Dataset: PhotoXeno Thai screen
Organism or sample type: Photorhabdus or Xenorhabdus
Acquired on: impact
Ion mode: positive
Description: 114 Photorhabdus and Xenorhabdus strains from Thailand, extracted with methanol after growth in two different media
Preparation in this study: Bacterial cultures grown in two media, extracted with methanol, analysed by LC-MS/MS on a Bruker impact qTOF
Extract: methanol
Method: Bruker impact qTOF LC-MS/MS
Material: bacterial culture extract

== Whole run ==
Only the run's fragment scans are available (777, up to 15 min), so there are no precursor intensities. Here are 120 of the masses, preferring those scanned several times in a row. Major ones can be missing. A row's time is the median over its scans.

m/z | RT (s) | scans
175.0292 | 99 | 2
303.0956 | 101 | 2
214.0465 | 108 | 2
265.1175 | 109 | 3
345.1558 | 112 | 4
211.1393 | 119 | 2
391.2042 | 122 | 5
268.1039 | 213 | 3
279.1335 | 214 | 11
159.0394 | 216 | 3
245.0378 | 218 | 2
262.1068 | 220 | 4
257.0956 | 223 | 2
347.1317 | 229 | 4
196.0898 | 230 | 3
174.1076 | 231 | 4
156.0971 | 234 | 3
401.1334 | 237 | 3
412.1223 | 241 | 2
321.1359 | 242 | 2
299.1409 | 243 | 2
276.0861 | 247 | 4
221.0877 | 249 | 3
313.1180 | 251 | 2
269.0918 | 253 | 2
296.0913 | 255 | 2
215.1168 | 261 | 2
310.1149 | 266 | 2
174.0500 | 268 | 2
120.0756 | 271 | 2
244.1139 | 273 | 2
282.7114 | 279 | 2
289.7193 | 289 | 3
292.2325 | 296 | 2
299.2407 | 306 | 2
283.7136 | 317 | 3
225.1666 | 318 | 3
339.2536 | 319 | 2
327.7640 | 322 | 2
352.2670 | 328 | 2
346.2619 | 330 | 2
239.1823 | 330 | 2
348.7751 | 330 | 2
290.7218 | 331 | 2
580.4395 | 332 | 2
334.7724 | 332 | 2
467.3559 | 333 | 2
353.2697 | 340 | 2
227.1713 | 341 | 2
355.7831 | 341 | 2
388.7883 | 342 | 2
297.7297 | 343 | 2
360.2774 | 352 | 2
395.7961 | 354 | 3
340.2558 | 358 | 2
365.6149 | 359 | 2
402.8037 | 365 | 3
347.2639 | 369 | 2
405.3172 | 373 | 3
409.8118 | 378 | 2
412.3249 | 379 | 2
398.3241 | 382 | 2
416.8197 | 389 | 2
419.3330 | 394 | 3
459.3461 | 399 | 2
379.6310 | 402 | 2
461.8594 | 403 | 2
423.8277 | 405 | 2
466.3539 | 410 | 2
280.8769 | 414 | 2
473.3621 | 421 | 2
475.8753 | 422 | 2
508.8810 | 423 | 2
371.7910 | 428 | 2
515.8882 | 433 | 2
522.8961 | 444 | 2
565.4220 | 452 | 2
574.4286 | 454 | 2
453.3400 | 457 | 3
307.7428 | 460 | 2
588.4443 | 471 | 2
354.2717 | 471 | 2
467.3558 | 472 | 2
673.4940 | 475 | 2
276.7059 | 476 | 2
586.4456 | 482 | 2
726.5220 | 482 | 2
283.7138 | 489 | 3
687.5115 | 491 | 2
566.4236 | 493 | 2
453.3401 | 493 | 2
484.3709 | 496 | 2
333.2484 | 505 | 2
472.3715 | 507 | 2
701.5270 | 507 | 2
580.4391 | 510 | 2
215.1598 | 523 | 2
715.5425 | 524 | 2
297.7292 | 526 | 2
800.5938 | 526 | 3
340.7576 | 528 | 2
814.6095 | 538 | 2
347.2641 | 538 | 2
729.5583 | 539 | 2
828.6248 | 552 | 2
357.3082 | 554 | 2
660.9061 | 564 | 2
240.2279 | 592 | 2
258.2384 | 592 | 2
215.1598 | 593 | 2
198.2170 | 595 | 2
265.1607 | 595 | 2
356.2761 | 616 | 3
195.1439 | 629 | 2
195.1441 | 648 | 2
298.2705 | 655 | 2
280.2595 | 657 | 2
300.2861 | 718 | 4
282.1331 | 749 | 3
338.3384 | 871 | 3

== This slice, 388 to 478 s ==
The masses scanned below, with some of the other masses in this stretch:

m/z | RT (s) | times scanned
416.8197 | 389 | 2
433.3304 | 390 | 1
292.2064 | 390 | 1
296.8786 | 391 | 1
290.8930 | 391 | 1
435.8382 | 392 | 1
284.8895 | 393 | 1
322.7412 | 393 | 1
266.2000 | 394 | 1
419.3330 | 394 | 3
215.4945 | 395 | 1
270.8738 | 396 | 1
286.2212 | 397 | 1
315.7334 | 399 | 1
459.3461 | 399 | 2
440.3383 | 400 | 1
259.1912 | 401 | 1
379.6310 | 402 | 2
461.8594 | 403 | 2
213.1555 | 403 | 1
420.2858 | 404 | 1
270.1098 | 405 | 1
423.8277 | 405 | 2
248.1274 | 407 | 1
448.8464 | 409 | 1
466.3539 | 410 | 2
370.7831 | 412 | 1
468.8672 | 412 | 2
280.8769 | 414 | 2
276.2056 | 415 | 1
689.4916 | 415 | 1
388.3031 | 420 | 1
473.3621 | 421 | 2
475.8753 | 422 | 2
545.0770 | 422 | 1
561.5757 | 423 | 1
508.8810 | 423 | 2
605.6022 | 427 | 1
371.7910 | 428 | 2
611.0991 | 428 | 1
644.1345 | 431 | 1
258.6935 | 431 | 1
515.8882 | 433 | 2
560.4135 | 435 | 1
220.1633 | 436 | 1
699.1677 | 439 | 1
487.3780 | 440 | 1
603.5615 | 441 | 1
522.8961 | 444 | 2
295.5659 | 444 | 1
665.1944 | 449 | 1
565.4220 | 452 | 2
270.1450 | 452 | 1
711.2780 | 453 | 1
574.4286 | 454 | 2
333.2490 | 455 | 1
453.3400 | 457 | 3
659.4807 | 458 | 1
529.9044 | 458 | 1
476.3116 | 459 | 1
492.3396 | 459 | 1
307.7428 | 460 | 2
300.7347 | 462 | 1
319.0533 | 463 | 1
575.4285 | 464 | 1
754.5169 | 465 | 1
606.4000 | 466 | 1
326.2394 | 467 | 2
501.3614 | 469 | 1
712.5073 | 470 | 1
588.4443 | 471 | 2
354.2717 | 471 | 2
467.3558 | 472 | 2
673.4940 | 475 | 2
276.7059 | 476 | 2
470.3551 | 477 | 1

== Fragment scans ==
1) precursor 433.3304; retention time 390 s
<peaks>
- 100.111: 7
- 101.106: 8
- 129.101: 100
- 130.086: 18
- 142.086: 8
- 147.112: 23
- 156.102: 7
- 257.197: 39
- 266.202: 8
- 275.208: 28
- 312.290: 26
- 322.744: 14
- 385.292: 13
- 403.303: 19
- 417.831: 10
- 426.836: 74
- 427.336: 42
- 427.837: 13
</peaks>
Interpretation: Small ions: 101.106 C5H13N2+, 100.111 C6H14N+.

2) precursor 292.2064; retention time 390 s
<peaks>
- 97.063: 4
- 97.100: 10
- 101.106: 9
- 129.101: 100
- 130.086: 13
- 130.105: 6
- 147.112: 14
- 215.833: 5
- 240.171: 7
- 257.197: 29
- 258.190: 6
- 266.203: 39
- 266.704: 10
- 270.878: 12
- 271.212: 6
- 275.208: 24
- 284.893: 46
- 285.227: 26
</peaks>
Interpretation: Small ions: 101.106 C5H13N2+, 97.100 C7H13+.

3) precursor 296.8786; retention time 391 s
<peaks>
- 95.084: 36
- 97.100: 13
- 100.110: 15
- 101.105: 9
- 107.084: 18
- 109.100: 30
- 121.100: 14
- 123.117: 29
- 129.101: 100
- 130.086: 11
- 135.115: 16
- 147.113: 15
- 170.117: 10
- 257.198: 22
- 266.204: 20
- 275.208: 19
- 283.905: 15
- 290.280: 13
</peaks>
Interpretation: Unassigned.

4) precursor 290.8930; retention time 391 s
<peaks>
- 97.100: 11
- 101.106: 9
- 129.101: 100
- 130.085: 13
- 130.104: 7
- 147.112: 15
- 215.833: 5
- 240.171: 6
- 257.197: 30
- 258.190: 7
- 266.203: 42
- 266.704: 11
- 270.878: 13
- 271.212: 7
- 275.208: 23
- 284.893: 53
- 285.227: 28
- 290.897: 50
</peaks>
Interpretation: No annotation.

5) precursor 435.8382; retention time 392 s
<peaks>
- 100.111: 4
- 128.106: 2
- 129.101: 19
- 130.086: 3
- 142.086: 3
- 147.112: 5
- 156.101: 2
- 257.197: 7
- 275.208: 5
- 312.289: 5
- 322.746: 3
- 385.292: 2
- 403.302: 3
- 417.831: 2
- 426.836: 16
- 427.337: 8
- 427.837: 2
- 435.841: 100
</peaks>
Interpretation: Precursor loses H2O to 417.831. Small ions: 100.111 C6H14N+.

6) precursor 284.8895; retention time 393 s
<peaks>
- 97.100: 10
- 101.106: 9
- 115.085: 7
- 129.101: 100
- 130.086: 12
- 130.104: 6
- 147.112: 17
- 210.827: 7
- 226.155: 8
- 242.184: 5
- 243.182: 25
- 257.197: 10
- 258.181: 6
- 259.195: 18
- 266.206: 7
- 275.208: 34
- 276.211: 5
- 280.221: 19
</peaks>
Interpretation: Unassigned.

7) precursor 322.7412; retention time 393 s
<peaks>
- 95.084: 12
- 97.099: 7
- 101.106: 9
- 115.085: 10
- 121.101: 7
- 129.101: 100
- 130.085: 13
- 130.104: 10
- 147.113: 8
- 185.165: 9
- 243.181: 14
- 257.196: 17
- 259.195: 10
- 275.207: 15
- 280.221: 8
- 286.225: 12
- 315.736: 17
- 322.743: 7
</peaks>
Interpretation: Small ions: 115.085 C5H11N2O+, 101.106 C5H13N2+, 97.099 C7H13+.

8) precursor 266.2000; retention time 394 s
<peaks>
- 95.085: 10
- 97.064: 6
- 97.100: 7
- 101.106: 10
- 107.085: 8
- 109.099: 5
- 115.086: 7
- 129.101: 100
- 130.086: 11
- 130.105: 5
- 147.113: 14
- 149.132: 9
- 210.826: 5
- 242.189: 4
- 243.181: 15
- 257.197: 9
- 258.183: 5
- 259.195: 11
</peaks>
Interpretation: Small ions: 115.086 C5H11N2O+, 101.106 C5H13N2+.

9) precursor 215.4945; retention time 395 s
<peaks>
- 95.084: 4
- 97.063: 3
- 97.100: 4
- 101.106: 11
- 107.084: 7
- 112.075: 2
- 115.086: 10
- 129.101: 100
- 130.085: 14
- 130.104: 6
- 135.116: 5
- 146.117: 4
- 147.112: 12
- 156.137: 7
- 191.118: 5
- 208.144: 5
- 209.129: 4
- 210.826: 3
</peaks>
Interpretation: No confident match or formula.

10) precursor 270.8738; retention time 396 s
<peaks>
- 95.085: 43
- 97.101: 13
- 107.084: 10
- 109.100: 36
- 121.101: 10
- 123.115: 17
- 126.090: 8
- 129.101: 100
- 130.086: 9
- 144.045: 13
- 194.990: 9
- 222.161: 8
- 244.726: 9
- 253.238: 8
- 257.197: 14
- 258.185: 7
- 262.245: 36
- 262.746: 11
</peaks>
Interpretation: Unassigned.

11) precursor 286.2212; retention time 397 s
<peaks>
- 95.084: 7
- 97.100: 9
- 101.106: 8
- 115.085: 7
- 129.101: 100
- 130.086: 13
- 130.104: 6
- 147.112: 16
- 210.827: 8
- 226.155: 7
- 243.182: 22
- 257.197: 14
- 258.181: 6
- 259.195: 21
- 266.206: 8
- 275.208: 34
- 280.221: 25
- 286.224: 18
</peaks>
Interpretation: Small ions: 115.085 C5H11N2O+, 101.106 C5H13N2+, 97.100 C7H13+.

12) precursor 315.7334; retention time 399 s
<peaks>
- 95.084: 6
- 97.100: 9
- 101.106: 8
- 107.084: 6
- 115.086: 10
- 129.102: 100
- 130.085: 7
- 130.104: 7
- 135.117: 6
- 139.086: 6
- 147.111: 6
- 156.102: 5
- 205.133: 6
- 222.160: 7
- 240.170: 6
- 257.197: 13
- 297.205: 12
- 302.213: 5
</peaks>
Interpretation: Small ions: 115.086 C5H11N2O+, 101.106 C5H13N2+, 97.100 C7H13+.

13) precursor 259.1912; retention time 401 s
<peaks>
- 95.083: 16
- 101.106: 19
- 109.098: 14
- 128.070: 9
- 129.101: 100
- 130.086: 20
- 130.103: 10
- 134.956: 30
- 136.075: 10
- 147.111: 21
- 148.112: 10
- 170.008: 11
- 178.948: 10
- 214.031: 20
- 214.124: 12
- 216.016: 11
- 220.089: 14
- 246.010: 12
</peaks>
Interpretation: Small ions: 101.106 C5H13N2+.

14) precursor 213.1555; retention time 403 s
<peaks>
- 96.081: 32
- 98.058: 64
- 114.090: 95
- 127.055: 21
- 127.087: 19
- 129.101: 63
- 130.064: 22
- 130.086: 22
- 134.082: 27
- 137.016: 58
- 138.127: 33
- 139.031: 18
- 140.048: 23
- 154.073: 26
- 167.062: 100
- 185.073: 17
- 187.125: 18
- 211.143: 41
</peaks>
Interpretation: Not annotated.

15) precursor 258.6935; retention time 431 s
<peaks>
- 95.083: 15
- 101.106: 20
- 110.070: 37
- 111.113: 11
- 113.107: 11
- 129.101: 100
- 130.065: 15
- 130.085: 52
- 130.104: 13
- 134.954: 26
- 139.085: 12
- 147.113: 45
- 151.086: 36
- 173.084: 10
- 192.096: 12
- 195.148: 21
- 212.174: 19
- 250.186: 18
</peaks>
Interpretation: No confident match or formula.

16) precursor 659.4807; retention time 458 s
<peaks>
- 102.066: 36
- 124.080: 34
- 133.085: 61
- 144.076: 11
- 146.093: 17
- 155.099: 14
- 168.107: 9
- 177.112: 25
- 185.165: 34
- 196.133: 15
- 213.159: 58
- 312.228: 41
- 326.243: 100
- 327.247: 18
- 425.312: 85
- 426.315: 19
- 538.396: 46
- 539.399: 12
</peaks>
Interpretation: Likely formula C36H62N6O5 ([M+H]+, ion C36H63N6O5+).
Possible structures for C36H62N6O5 [M+H]+ (probability): 7% Rhabdopeptide N, CNC(C(=O)NC(C(=O)N(C)C(C(=O)NC(C(=O)N(C)C(C(=O)NCCc1ccccc1)C(C)C)C(C)C)C(C)C)C(C)C)C(C)C; 4% Rhabdopeptide L, CNC(C(=O)NC(C(=O)NC(C(=O)N(C)C(C(=O)N(C)C(C(=O)NCCc1ccccc1)C(C)C)C(C)C)C(C)C)C(C)C)C(C)C; 89% not listed
Peak formulas, by exact mass: 102.066 C3H8N3O+; 144.076 C5H10N3O2+; 185.165 C10H21N2O+; 196.133 C11H18NO2+; 213.159 C11H21N2O2+

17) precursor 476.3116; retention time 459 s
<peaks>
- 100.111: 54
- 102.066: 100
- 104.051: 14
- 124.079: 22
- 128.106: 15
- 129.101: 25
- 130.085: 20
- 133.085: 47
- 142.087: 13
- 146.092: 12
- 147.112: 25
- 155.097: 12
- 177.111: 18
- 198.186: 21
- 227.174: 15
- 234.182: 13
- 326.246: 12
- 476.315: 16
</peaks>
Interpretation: Likely formula C23H45N3O5S ([M+H]+, ion C23H46N3O5S+). A better scan would help confirm this.
Possible structures for C23H45N3O5S [M+H]+ (probability): 19% CCCCCCCCCC(O)CC(=O)NC(CCSC)C(=O)NC(CCCCN)C(=O)O (in silico); 81% not listed
Peak formulas, by exact mass: 100.111 C6H14N+; 102.066 C3H8N3O+; 104.051 C4H10NS+; 128.106 C7H14NO+; 129.101 C6H13N2O+; 130.085 C6H12NO2+; 142.087 C7H12NO2+; 146.092 C5H12N3O2+; 147.112 C6H15N2O2+; 198.186 C12H24NO+; 227.174 C12H23N2O2+; 476.315 C23H46N3O5S+ precursor

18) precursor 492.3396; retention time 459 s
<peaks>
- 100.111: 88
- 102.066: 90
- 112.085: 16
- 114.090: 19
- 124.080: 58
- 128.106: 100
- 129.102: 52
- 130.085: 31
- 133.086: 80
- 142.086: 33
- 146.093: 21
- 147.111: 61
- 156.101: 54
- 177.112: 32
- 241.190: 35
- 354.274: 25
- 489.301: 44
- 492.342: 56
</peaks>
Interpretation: Tentative formulas, best first: C27H46N3O5+ 0.15. Small ions: 100.111 C6H14N+.

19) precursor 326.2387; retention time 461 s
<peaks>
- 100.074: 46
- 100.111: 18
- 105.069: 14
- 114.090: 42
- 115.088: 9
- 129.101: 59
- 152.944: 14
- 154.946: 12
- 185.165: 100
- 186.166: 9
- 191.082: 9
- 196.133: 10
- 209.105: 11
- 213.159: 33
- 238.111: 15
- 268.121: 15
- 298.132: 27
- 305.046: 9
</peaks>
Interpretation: Small ions: 115.088 C5H11N2O+, 100.111 C6H14N+.

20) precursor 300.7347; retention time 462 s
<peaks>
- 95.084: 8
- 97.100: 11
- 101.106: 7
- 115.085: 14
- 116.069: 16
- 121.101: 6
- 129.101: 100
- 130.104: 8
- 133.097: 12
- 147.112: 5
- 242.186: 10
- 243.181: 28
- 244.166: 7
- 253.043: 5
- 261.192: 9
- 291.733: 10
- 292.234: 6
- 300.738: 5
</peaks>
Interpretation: Small ions: 97.100 C7H13+.

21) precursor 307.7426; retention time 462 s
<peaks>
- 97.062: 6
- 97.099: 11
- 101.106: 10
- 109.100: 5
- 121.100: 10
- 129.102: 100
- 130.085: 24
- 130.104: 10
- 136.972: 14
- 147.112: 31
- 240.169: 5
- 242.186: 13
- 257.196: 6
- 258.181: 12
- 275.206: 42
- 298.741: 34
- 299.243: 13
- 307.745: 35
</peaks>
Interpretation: Small ions: 101.106 C5H13N2+, 97.099 C7H13+.

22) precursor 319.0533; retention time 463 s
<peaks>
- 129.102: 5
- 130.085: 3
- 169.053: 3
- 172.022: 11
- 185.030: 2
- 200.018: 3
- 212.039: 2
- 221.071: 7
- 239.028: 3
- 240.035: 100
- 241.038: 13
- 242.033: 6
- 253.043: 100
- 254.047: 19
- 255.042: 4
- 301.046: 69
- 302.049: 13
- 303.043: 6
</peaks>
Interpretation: Tentative formulas, best first: C9H16N2NaO7S+ 0.34.

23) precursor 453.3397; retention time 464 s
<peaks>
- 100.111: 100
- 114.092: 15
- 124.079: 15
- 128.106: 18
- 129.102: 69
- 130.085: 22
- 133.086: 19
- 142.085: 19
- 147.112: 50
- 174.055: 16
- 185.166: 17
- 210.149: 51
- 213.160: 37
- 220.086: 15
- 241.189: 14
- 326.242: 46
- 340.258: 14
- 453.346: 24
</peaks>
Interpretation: Tentative composition C24H45N4O4+.
Peak formulas, by exact mass: 100.111 C6H14N+; 114.092 C6H12NO+; 128.106 C7H14NO+; 129.102 C6H13N2O+; 130.085 C6H12NO2+; 142.085 C7H12NO2+; 147.112 C6H15N2O2+; 174.055 C10H8NO2+; 185.166 C10H21N2O+; 210.149 C12H20NO2+; 241.189 C13H25N2O2+; 453.346 C24H45N4O4+ precursor

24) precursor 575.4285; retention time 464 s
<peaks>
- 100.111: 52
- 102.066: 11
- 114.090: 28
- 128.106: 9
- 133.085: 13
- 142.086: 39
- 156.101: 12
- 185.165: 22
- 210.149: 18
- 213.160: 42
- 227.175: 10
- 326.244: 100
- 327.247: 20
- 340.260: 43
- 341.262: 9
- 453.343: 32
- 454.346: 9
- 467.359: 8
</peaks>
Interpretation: Likely formula C32H55N5O4 ([M+H]+, ion C32H56N5O4+). Class: Carboxylic acids and derivatives. What was isolated is the M+1 isotope of that ion.

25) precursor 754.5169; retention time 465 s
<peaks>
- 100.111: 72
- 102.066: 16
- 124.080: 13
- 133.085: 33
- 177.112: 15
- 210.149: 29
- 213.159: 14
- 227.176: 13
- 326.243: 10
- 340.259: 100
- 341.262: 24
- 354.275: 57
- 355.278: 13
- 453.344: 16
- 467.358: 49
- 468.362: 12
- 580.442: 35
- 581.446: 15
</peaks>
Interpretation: Tentative formulas, best first: C43H73NNaO8+ 0.10. Small ions: 100.111 C6H14N+.

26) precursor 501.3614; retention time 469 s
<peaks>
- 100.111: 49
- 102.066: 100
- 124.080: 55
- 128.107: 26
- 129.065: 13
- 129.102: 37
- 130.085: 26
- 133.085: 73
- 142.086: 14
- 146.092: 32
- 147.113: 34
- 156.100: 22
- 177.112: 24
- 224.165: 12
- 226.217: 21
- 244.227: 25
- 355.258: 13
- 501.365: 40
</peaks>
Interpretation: Likely formula C25H48N4O6 ([M+H]+, ion C25H49N4O6+). A better scan would help confirm this.
Possible structures for C25H48N4O6 [M+H]+ (probability): 14% CCCCCCCCCCCC(O)CC(=O)NC(CCC(N)=O)C(=O)NC(CCCCN)C(=O)O (in silico); 86% not listed
Peak formulas, by exact mass: 100.111 C6H14N+; 102.066 C3H8N3O+; 128.107 C7H14NO+; 129.065 C5H9N2O2+; 129.102 C6H13N2O+; 130.085 C6H12NO2+; 142.086 C7H12NO2+; 146.092 C5H12N3O2+; 147.113 C6H15N2O2+; 156.100 C8H14NO2+; 224.165 C13H22NO2+; 226.217 C14H28NO+; 244.227 C14H30NO2+; 501.365 C25H49N4O6+ precursor

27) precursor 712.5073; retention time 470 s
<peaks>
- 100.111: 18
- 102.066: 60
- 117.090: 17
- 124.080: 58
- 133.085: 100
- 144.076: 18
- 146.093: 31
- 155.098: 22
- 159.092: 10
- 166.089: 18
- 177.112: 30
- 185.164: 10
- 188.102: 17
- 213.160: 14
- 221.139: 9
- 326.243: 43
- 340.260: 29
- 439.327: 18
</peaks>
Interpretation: Tentative composition C39H66N7O5+.
Peak formulas, by exact mass: 100.111 C6H14N+; 102.066 C3H8N3O+; 117.090 C6H13O2+; 144.076 C5H10N3O2+; 159.092 C10H11N2+; 185.164 C10H21N2O+; 188.102 C7H14N3O3+

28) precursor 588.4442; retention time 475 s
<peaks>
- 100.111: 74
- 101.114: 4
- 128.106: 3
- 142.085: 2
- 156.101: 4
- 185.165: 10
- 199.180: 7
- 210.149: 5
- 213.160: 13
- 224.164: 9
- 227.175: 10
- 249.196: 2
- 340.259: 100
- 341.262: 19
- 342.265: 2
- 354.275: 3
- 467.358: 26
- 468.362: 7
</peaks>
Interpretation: [M+H]+ of C33H57N5O4; a weak lead is CNC(C(=O)N(C)C(C(=O)N(C)C(C(=O)N(C)C(CC(C)C)C(=O)NCCc1ccccc1)C(C)C)C(C)C)C(C)C or something close to it.
Peak formulas, by exact mass: 100.111 C6H14N+; 185.165 C10H21N2O+; 199.180 C11H23N2O+; 210.149 C12H20NO2+; 213.160 C11H21N2O2+; 224.164 C13H22NO2+; 227.175 C12H23N2O2+

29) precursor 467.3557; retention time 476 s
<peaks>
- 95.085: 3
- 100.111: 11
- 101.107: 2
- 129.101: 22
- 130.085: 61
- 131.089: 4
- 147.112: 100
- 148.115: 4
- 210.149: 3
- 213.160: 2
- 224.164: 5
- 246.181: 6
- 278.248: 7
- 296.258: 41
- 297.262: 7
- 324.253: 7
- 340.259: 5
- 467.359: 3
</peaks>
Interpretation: Tentative formulas, best first: C25H47N4O4+ 0.11. Small ions: 100.111 C6H14N+.

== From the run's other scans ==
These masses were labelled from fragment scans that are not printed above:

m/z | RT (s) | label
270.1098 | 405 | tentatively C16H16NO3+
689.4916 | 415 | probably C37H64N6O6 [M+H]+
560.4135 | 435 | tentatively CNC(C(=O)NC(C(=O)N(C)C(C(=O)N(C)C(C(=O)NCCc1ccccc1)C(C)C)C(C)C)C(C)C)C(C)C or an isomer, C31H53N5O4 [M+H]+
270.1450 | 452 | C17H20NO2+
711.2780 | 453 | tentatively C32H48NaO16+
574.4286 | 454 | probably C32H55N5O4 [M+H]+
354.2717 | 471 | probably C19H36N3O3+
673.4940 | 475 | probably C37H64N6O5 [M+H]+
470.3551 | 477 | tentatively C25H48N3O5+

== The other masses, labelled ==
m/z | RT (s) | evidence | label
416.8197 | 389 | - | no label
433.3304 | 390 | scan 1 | no label
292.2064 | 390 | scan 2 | no label
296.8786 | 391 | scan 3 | no label
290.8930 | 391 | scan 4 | no label
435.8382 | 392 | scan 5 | no label
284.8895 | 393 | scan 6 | no label
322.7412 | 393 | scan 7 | no label
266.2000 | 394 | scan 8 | no label
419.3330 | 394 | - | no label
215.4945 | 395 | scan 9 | no label
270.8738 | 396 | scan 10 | no label
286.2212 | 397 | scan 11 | no label
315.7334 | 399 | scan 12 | no label
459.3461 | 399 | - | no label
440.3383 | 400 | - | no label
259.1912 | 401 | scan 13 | no label
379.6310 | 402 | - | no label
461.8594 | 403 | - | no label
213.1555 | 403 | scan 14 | no label
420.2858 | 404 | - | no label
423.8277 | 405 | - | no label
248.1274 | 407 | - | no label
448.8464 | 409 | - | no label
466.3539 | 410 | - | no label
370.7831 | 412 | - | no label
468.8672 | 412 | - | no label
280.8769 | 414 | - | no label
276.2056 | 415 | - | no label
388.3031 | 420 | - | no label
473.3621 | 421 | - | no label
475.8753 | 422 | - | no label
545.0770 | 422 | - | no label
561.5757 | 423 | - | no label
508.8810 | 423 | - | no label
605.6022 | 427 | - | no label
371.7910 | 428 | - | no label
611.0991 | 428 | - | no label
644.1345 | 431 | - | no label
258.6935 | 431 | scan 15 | no label
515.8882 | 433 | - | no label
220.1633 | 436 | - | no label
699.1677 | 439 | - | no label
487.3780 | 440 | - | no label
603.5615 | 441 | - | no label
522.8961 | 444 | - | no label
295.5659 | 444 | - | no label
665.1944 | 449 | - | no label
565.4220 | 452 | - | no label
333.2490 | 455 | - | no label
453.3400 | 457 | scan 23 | tentatively C24H45N4O4+
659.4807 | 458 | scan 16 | probably C36H62N6O5 [M+H]+
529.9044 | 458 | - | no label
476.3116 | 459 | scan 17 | probably C23H45N3O5S [M+H]+
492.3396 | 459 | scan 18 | no label
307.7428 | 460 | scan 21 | no label
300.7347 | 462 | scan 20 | no label
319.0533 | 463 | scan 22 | no label
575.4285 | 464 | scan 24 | perhaps an isotope peak of C32H56N5O4+
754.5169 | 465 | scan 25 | no label
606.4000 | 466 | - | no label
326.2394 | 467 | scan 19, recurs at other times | no label (perhaps background, or a peak's tail)
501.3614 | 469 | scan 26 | probably C25H48N4O6 [M+H]+
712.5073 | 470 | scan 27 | tentatively C39H66N7O5+
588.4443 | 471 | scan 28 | tentatively CNC(C(=O)N(C)C(C(=O)N(C)C(C(=O)N(C)C(CC(C)C)C(=O)NCCc1ccccc1)C(C)C)C(C)C)C(C)C or an isomer, C33H57N5O4 [M+H]+
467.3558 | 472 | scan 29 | no label
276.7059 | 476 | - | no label